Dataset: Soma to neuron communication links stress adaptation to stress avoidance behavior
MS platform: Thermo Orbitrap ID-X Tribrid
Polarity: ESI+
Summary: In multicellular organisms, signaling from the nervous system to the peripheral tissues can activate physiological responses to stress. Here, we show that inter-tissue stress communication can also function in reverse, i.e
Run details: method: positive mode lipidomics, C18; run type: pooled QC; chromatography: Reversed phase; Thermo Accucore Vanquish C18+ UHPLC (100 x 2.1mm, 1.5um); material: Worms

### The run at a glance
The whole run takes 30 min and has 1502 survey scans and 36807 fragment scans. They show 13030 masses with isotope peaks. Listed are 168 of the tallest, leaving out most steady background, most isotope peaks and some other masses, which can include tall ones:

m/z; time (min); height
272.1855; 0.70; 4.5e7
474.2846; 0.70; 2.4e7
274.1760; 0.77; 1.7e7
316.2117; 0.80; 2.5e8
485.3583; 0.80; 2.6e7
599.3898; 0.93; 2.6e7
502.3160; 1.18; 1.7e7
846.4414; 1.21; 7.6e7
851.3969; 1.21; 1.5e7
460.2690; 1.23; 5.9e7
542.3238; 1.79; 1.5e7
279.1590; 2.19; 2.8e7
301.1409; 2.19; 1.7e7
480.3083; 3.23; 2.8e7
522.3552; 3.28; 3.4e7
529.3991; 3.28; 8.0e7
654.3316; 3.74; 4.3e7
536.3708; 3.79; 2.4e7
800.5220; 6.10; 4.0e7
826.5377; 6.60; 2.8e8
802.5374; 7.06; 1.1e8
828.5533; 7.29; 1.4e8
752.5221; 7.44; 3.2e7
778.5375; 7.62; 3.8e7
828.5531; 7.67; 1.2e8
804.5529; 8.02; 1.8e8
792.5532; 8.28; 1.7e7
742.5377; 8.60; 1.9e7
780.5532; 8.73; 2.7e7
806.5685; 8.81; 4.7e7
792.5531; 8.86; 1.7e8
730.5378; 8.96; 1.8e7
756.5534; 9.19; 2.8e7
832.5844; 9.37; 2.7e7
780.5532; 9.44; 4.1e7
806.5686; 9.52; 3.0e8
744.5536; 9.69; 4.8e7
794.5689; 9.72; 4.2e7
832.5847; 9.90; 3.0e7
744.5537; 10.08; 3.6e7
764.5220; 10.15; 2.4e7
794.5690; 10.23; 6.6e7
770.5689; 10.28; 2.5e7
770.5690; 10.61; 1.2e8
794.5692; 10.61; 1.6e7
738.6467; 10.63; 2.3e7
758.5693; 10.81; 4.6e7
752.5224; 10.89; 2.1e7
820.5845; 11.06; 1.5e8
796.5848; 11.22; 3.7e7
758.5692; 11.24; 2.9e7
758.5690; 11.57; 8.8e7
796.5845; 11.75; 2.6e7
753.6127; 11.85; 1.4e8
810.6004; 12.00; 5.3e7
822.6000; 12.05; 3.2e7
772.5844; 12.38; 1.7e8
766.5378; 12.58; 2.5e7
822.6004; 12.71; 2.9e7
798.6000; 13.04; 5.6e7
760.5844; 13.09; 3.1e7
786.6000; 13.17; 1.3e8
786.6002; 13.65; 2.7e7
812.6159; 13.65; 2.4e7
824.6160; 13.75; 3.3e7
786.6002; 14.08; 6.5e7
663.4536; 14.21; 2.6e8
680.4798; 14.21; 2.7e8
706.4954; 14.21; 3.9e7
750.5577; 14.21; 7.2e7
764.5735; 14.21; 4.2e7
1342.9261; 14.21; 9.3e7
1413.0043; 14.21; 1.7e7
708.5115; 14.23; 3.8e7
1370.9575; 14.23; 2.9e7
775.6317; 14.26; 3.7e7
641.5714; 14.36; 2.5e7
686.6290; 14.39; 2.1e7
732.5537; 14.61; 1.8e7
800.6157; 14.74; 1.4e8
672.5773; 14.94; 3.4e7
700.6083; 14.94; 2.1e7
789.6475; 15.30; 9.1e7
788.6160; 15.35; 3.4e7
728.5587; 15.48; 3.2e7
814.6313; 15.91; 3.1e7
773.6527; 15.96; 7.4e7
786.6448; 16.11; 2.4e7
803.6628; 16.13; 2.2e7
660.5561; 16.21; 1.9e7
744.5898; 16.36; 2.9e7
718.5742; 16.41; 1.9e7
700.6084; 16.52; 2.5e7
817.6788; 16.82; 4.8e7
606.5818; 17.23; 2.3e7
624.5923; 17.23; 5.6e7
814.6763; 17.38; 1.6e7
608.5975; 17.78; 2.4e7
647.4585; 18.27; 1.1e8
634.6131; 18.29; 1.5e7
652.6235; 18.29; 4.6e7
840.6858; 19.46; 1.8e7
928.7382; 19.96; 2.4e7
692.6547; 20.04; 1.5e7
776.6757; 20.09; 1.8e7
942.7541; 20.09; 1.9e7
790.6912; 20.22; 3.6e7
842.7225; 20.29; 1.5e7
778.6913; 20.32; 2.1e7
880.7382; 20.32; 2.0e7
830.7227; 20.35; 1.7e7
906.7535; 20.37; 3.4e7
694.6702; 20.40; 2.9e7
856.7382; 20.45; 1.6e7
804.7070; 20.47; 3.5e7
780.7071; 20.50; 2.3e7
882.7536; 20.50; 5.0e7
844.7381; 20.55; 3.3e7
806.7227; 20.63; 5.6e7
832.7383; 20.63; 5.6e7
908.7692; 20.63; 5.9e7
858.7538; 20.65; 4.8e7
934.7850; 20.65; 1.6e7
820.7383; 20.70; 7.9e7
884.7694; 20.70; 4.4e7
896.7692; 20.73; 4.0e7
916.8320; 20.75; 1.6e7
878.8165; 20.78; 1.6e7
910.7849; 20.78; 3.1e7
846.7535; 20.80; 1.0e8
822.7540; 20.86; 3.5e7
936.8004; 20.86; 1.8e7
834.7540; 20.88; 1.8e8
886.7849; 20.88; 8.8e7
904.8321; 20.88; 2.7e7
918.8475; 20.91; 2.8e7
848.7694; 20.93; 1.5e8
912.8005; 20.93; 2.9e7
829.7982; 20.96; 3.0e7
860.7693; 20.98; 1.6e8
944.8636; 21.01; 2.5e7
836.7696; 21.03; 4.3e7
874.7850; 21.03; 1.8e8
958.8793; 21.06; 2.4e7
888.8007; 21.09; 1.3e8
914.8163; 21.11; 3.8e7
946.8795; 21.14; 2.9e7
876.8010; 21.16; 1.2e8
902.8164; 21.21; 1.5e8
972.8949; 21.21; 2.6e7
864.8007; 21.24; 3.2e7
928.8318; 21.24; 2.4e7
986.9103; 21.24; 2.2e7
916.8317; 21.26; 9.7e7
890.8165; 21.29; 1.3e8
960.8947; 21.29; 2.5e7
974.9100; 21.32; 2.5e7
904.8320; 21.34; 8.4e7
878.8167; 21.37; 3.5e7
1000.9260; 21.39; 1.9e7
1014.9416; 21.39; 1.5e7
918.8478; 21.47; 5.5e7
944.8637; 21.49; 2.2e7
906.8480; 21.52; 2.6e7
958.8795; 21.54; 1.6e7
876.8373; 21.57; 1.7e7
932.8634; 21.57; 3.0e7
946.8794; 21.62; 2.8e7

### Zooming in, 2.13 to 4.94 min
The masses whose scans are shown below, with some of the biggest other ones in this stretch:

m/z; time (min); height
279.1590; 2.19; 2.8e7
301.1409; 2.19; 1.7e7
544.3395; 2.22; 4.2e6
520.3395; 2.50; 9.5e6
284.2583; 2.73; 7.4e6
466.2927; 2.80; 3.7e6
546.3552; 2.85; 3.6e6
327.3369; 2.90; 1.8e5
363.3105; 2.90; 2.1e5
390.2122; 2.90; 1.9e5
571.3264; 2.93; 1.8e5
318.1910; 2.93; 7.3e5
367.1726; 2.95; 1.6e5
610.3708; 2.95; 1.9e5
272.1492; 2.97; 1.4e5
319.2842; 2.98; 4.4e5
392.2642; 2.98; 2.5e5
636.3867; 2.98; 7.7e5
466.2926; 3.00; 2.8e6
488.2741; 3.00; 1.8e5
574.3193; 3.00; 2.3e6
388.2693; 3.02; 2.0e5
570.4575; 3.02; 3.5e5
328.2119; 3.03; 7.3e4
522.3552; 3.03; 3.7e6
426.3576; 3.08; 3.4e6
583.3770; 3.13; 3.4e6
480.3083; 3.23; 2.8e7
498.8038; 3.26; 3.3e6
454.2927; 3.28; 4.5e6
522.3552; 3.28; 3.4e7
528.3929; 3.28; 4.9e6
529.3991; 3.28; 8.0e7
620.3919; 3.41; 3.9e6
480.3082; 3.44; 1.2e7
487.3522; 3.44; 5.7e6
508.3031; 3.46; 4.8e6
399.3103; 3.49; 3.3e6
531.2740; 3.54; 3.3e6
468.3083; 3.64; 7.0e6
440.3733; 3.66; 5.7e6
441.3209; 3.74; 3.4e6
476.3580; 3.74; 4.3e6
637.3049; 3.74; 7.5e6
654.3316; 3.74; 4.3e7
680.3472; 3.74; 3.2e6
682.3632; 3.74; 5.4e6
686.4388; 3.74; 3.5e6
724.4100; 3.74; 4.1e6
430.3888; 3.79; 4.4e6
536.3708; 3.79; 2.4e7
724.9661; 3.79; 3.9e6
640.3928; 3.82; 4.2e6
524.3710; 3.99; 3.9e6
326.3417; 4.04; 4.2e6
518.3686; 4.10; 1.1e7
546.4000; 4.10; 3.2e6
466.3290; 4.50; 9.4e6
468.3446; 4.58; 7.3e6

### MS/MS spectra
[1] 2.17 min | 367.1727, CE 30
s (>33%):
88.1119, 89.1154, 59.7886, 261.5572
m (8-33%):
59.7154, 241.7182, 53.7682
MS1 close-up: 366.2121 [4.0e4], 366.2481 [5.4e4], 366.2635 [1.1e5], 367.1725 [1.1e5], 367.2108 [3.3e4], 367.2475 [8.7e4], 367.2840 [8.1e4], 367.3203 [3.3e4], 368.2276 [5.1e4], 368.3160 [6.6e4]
Tentative composition C17H28NaO7+. This ion alone may not settle the call. Some main peaks are unassigned, so the spectrum may be mixed. The spectrum may be mixed.

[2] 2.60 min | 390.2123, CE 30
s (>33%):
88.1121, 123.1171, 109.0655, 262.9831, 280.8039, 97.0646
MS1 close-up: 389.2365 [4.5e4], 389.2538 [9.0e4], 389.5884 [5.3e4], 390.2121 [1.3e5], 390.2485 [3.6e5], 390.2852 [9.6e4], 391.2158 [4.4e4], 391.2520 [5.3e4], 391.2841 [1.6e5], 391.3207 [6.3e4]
Tentative composition C18H32NO8+. This scan alone may not settle the call. Confidence 0.79. The spectrum may be mixed.
Peak assignments:
- m/z 88.1121 C5H14N+
- m/z 97.0646 C6H9O+
- m/z 109.0655 C7H9O+
- m/z 123.1171 C9H15+

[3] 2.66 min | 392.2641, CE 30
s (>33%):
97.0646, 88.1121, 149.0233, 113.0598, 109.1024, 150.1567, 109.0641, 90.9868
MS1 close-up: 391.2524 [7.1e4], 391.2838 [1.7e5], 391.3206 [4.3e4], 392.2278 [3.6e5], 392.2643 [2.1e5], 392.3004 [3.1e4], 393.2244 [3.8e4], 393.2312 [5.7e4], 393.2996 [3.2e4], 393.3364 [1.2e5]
Tentative composition C19H38NO7+. This ion alone may not settle the call. Confidence 0.75. The spectrum may be mixed.
Peak assignments:
- m/z 88.1121 C5H14N+
- m/z 97.0646 C6H9O+
- m/z 109.0641 C7H9O+
- m/z 113.0598 C6H9O2+
- m/z 149.0233 C8H5O3+

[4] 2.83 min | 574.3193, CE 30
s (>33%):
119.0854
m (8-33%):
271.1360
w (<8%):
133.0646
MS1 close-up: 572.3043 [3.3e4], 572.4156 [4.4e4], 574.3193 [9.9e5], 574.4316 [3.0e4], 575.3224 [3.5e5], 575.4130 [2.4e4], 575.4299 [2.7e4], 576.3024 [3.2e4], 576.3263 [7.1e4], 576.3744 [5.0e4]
Candidate ion formulas, none certain: C32H48NO6S+, score 0.88. Assuming C32H48NO6S+: fragments: 271.1360 C14H23O3S+, 133.0646 C9H9O+, 119.0854 C9H11+. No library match.

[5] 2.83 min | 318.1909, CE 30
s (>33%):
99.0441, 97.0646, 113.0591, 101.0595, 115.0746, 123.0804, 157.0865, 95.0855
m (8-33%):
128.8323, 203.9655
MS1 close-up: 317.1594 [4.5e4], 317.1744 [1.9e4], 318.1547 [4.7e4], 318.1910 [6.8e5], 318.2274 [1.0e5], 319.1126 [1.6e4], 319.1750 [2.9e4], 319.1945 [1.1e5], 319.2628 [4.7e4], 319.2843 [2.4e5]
Tentative composition C15H28NO6+. Confidence 0.87.
Peak assignments:
- m/z 95.0855 C7H11+
- m/z 97.0646 C6H9O+
- m/z 99.0441 C5H7O2+
- m/z 101.0595 C5H9O2+
- m/z 113.0591 C6H9O2+
- m/z 115.0746 C6H11O2+
- m/z 123.0804 C8H11O+
- m/z 157.0865 C8H13O3+

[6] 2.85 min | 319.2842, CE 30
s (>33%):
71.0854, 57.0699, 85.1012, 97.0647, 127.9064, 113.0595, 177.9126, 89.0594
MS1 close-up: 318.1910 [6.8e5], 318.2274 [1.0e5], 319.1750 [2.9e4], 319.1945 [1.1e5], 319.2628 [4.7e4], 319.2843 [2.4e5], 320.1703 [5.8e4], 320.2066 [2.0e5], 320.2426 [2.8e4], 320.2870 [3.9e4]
Likely Triethylene Glycol Monododecyl Ether, CCCCCCCCCCCCOCCOCCOCCO or a close isomer (C18H38O4, [M+H]+). Confidence 0.73. Class: Organooxygen compounds.
Peak assignments:
- m/z 57.0699 C4H9+
- m/z 71.0854 C5H11+
- m/z 85.1012 C6H13+
- m/z 97.0647 C6H9O+
- m/z 113.0595 C6H9O2+

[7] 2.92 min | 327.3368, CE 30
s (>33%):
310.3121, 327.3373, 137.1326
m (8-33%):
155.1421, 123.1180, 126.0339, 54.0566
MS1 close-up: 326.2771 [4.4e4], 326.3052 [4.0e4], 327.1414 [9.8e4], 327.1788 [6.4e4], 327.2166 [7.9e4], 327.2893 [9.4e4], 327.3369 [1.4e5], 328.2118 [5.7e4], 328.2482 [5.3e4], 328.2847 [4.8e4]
Ion formula C20H43N2O+; adduct and structure open. This scan alone may not settle the call. The spectrum may be mixed.

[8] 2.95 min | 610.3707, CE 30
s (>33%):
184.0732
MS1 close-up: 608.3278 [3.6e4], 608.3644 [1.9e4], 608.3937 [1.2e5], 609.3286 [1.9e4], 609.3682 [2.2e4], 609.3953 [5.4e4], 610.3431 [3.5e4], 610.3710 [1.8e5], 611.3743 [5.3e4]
Likely the lipid PC 21:1;O2 (C29H56NO10P, [M+H]+). Confidence 0.72.
Peak assignments:
- m/z 184.0732 C5H15NO4P+

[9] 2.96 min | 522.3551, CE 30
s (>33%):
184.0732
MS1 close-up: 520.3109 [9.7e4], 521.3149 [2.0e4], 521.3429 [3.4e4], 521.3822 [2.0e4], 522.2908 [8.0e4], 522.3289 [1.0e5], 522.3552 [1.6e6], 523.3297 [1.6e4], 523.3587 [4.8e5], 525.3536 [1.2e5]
Ion formula C26H53NO7P+; adduct and structure open. Confidence 1.00.
Peak assignments:
- m/z 184.0732 C5H15NO4P+

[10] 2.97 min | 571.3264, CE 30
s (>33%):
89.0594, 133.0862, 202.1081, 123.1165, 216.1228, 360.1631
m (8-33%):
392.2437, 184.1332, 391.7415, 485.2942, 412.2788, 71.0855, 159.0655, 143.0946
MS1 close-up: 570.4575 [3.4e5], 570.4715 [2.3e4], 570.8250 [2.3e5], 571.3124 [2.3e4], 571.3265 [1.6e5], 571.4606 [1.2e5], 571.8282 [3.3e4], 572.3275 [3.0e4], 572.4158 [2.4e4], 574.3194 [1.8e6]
Low-mass fragments fit 123.1165 C9H15+, 89.0594 C4H9O2+, 71.0855 C5H11+. Possible markers: 89.0594 (polyethylene glycol unit). No formula scored well. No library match. The spectrum may be mixed.

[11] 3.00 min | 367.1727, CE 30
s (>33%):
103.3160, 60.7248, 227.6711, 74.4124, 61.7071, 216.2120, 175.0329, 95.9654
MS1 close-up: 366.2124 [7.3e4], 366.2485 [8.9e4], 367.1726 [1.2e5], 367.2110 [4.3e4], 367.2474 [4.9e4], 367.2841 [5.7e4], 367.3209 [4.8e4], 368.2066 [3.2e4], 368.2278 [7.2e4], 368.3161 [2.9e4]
Ion formula C17H28NaO7+; adduct and structure open. This ion alone may not settle the call. Some main peaks are unassigned, so the spectrum may be mixed. The spectrum may be mixed.

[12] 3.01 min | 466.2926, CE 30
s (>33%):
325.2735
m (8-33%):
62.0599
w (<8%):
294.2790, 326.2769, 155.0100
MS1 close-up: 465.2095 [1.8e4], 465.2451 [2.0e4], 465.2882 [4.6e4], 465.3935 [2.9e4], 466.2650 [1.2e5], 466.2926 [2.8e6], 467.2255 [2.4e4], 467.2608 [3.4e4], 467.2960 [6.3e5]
LPE 17:1, C22H44NO7P, [M+H]+; lysophosphatidylethanolamine by its class-specific fragments. Double-bond position and branching are not determined.
Peak assignments:
- m/z 62.0599 C2H8NO+
- m/z 155.0100 C3H8O5P+
- m/z 294.2790 C19H36NO+
- m/z 325.2735 C20H37O3+

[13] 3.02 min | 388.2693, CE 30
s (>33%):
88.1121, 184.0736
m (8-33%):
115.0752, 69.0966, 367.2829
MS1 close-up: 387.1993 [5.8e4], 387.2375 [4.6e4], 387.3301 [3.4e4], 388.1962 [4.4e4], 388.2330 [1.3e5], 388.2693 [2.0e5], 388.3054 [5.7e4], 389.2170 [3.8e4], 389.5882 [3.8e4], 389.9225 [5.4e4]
Low-mass fragments fit 115.0752 C6H11O2+, 88.1121 C5H14N+. No formula scored well. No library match. The spectrum may be mixed.

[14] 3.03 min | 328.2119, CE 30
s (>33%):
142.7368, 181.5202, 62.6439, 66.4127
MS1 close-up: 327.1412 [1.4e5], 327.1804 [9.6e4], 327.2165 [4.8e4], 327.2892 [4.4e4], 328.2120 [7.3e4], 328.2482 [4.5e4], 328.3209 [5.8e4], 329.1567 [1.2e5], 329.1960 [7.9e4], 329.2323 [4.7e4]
Tentative composition C17H30NO5+. This ion alone may not settle the call. Some main peaks are unassigned, so the spectrum may be mixed. The spectrum may be mixed.

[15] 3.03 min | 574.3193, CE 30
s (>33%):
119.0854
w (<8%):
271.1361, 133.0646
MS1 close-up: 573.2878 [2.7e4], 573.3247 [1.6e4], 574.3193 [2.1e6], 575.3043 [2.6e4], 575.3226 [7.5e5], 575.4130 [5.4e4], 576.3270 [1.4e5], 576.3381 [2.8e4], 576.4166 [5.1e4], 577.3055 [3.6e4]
Candidate ion formulas, none certain: C32H48NO6S+, score 0.89. Assuming C32H48NO6S+: assigned ions: 271.1361 C14H23O3S+, 133.0646 C9H9O+, 119.0854 C9H11+. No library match.

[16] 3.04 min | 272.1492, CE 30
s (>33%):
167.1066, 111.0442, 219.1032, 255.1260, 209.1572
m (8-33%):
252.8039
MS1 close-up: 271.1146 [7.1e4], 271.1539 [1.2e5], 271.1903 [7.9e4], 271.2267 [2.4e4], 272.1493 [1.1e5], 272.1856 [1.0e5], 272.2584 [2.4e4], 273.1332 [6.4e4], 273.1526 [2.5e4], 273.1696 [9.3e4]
C13H22NO5+; most likely C13H18O5 as [M+NH4]+. No structure assigned. This scan alone may not settle the call. Confidence 0.86. The spectrum may be mixed.
Peak assignments:
- m/z 111.0442 C6H7O2+
- m/z 167.1066 C10H15O2+

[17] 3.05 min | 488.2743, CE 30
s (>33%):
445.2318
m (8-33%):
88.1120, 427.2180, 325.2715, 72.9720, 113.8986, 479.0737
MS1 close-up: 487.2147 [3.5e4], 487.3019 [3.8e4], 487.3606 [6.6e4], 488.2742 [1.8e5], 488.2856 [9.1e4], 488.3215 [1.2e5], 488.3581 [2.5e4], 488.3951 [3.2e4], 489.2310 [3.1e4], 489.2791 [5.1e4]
Comes out with scan 12, and the two masses fit one molecule, C22H44NO7P, as [M+H]+ there and [M+Na]+ here. The ion is then C22H44NNaO7P+.
Peak assignments:
- m/z 88.1120 C5H14N+
- m/z 325.2715 C18H38NaO3+
- m/z 445.2318 C20H39NaO7P+ (C2H5N lost)

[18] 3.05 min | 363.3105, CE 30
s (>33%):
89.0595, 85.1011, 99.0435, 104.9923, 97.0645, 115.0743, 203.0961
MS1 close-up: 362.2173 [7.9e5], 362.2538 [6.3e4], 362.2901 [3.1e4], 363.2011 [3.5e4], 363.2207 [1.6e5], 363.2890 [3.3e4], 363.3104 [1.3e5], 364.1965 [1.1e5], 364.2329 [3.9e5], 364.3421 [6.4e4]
[M+H]+ of C20H42O5; a weak lead is 3,6,9,12-Tetraoxatetracosan-1-ol, CCCCCCCCCCCCOCCOCCOCCOCCO or something close to it. This scan alone may not settle the call. Confidence 0.69. The spectrum may be mixed.
Structure candidates for C20H42O5 [M+H]+, most likely first:
- 3,6,9,12-Tetraoxatetracosan-1-ol, CCCCCCCCCCCCOCCOCCOCCOCCO: 0.14
- not listed: 0.86
Peak assignments:
- m/z 85.1011 C6H13+
- m/z 97.0645 C6H9O+
- m/z 99.0435 C5H7O2+
- m/z 115.0743 C6H11O2+

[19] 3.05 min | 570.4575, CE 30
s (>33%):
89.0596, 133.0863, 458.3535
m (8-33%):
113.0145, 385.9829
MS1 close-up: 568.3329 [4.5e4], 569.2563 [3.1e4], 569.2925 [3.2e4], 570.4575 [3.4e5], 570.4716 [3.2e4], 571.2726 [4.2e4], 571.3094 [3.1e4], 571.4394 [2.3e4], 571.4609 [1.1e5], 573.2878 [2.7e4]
C29H64NO9+; most likely C29H60O9 as [M+NH4]+. No structure assigned. This scan alone may not settle the call. Confidence 0.91.
Structure candidates for C29H60O9 [M+NH4]+, most likely first:
- CCCCCCCCCCCCCOCCOCCOCCOCCOCCOCCOCCOCCO: 0.19
- CCCCCCCCCCCCOCC(C)OCCOCCOCCOCCOCCOCCOCCO: 0.03
- CC(C)CCCCCCCCCCOCCOCCOCCOCCOCCOCCOCCOCCO: 0.03
- not listed: 0.75
Peak assignments:
- m/z 89.0596 C4H9O2+
- m/z 133.0863 C6H13O3+

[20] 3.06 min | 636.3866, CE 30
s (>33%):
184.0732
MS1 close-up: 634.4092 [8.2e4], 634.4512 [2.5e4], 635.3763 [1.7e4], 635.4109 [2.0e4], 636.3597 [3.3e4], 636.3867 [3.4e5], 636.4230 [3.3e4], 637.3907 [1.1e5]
Tentative composition C31H59NO10P+. Confidence 0.66.
Peak assignments:
- m/z 184.0732 C5H15NO4P+

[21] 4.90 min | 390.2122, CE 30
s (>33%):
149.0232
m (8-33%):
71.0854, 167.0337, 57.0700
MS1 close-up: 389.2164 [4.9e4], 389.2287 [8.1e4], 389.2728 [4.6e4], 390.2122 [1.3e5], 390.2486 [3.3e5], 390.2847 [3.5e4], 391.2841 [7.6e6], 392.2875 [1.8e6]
Low-mass fragments fit 71.0854 C5H11+, 57.0700 C4H9+. No formula scored well. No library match. The spectrum may be mixed.

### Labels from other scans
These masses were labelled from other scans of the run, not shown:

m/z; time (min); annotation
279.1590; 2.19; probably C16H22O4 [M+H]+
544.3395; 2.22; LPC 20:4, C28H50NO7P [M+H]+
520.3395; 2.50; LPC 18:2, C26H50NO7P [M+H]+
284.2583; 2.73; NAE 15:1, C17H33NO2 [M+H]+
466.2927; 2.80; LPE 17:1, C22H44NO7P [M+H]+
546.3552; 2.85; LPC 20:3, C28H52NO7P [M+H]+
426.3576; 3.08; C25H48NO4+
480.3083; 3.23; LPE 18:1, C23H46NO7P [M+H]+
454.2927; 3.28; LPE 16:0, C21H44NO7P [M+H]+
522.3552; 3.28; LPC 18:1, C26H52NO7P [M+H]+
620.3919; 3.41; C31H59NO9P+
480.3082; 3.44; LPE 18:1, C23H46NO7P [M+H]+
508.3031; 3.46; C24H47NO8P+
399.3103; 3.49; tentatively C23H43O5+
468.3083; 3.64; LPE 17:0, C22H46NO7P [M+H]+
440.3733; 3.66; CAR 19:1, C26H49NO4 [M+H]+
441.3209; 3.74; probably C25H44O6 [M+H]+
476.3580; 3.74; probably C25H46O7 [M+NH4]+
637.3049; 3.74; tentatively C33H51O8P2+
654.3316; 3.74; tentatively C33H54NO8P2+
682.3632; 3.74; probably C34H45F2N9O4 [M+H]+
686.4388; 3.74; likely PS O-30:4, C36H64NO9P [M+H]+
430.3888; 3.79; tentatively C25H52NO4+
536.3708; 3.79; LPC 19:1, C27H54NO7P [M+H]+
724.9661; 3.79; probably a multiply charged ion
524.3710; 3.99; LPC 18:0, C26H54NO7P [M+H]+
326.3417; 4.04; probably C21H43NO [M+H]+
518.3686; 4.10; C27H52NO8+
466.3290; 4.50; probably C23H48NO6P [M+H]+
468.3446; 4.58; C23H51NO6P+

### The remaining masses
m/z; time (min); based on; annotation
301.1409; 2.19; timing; probably [M+Na]+ of the molecule that gives 279.1590 (C16H22O4)
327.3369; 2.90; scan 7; probably C20H43N2O+ (the spectrum may be mixed)
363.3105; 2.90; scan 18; tentatively 3,6,9,12-Tetraoxatetracosan-1-ol or an isomer, C20H42O5 [M+H]+ (the spectrum may be mixed), usually a lab contaminant
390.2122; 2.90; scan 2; tentatively C18H32NO8+ (the spectrum may be mixed)
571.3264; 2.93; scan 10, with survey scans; probably an isotope peak of 570.8248
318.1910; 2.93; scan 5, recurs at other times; tentatively C15H28NO6+ (perhaps background, or a peak's tail)
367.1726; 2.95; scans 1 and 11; tentatively C17H28NaO7+ (the spectrum may be mixed)
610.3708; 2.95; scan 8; likely PC 21:1;O2, C29H56NO10P [M+H]+
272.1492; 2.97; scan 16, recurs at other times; probably C13H18O5 [M+NH4]+ (the spectrum may be mixed) (perhaps background, or a peak's tail)
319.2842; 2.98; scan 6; likely Triethylene Glycol Monododecyl Ether or an isomer, C18H38O4 [M+H]+, usually a lab contaminant
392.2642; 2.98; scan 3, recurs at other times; tentatively C19H38NO7+ (the spectrum may be mixed) (perhaps background, or a peak's tail)
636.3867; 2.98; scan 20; tentatively C31H59NO10P+
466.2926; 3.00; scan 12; LPE 17:1, C22H44NO7P [M+H]+
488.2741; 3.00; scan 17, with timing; probably [M+Na]+ of the molecule that gives 466.2926 (LPE 17:1)
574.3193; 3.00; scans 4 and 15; unlabelled
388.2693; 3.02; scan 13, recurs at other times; unlabelled (perhaps background, or a peak's tail)
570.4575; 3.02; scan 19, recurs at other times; probably C29H60O9 [M+NH4]+ (perhaps background, or a peak's tail)
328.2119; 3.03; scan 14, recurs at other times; tentatively C17H30NO5+ (the spectrum may be mixed) (perhaps background, or a peak's tail)
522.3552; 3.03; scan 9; C26H53NO7P+
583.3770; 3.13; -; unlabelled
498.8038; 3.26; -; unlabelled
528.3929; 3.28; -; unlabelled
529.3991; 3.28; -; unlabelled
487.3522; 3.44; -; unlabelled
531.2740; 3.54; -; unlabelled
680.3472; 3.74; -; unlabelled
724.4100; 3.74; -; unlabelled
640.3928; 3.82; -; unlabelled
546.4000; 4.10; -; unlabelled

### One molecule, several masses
- At 2.19 min, 2 masses probably come from one molecule, C16H22O4: 279.1590 [M+H]+ and 301.1409 [M+Na]+.
- At 3.00 min, 2 masses probably come from one molecule, LPE 17:1 (C22H44NO7P): 466.2926 [M+H]+ and 488.2741 [M+Na]+.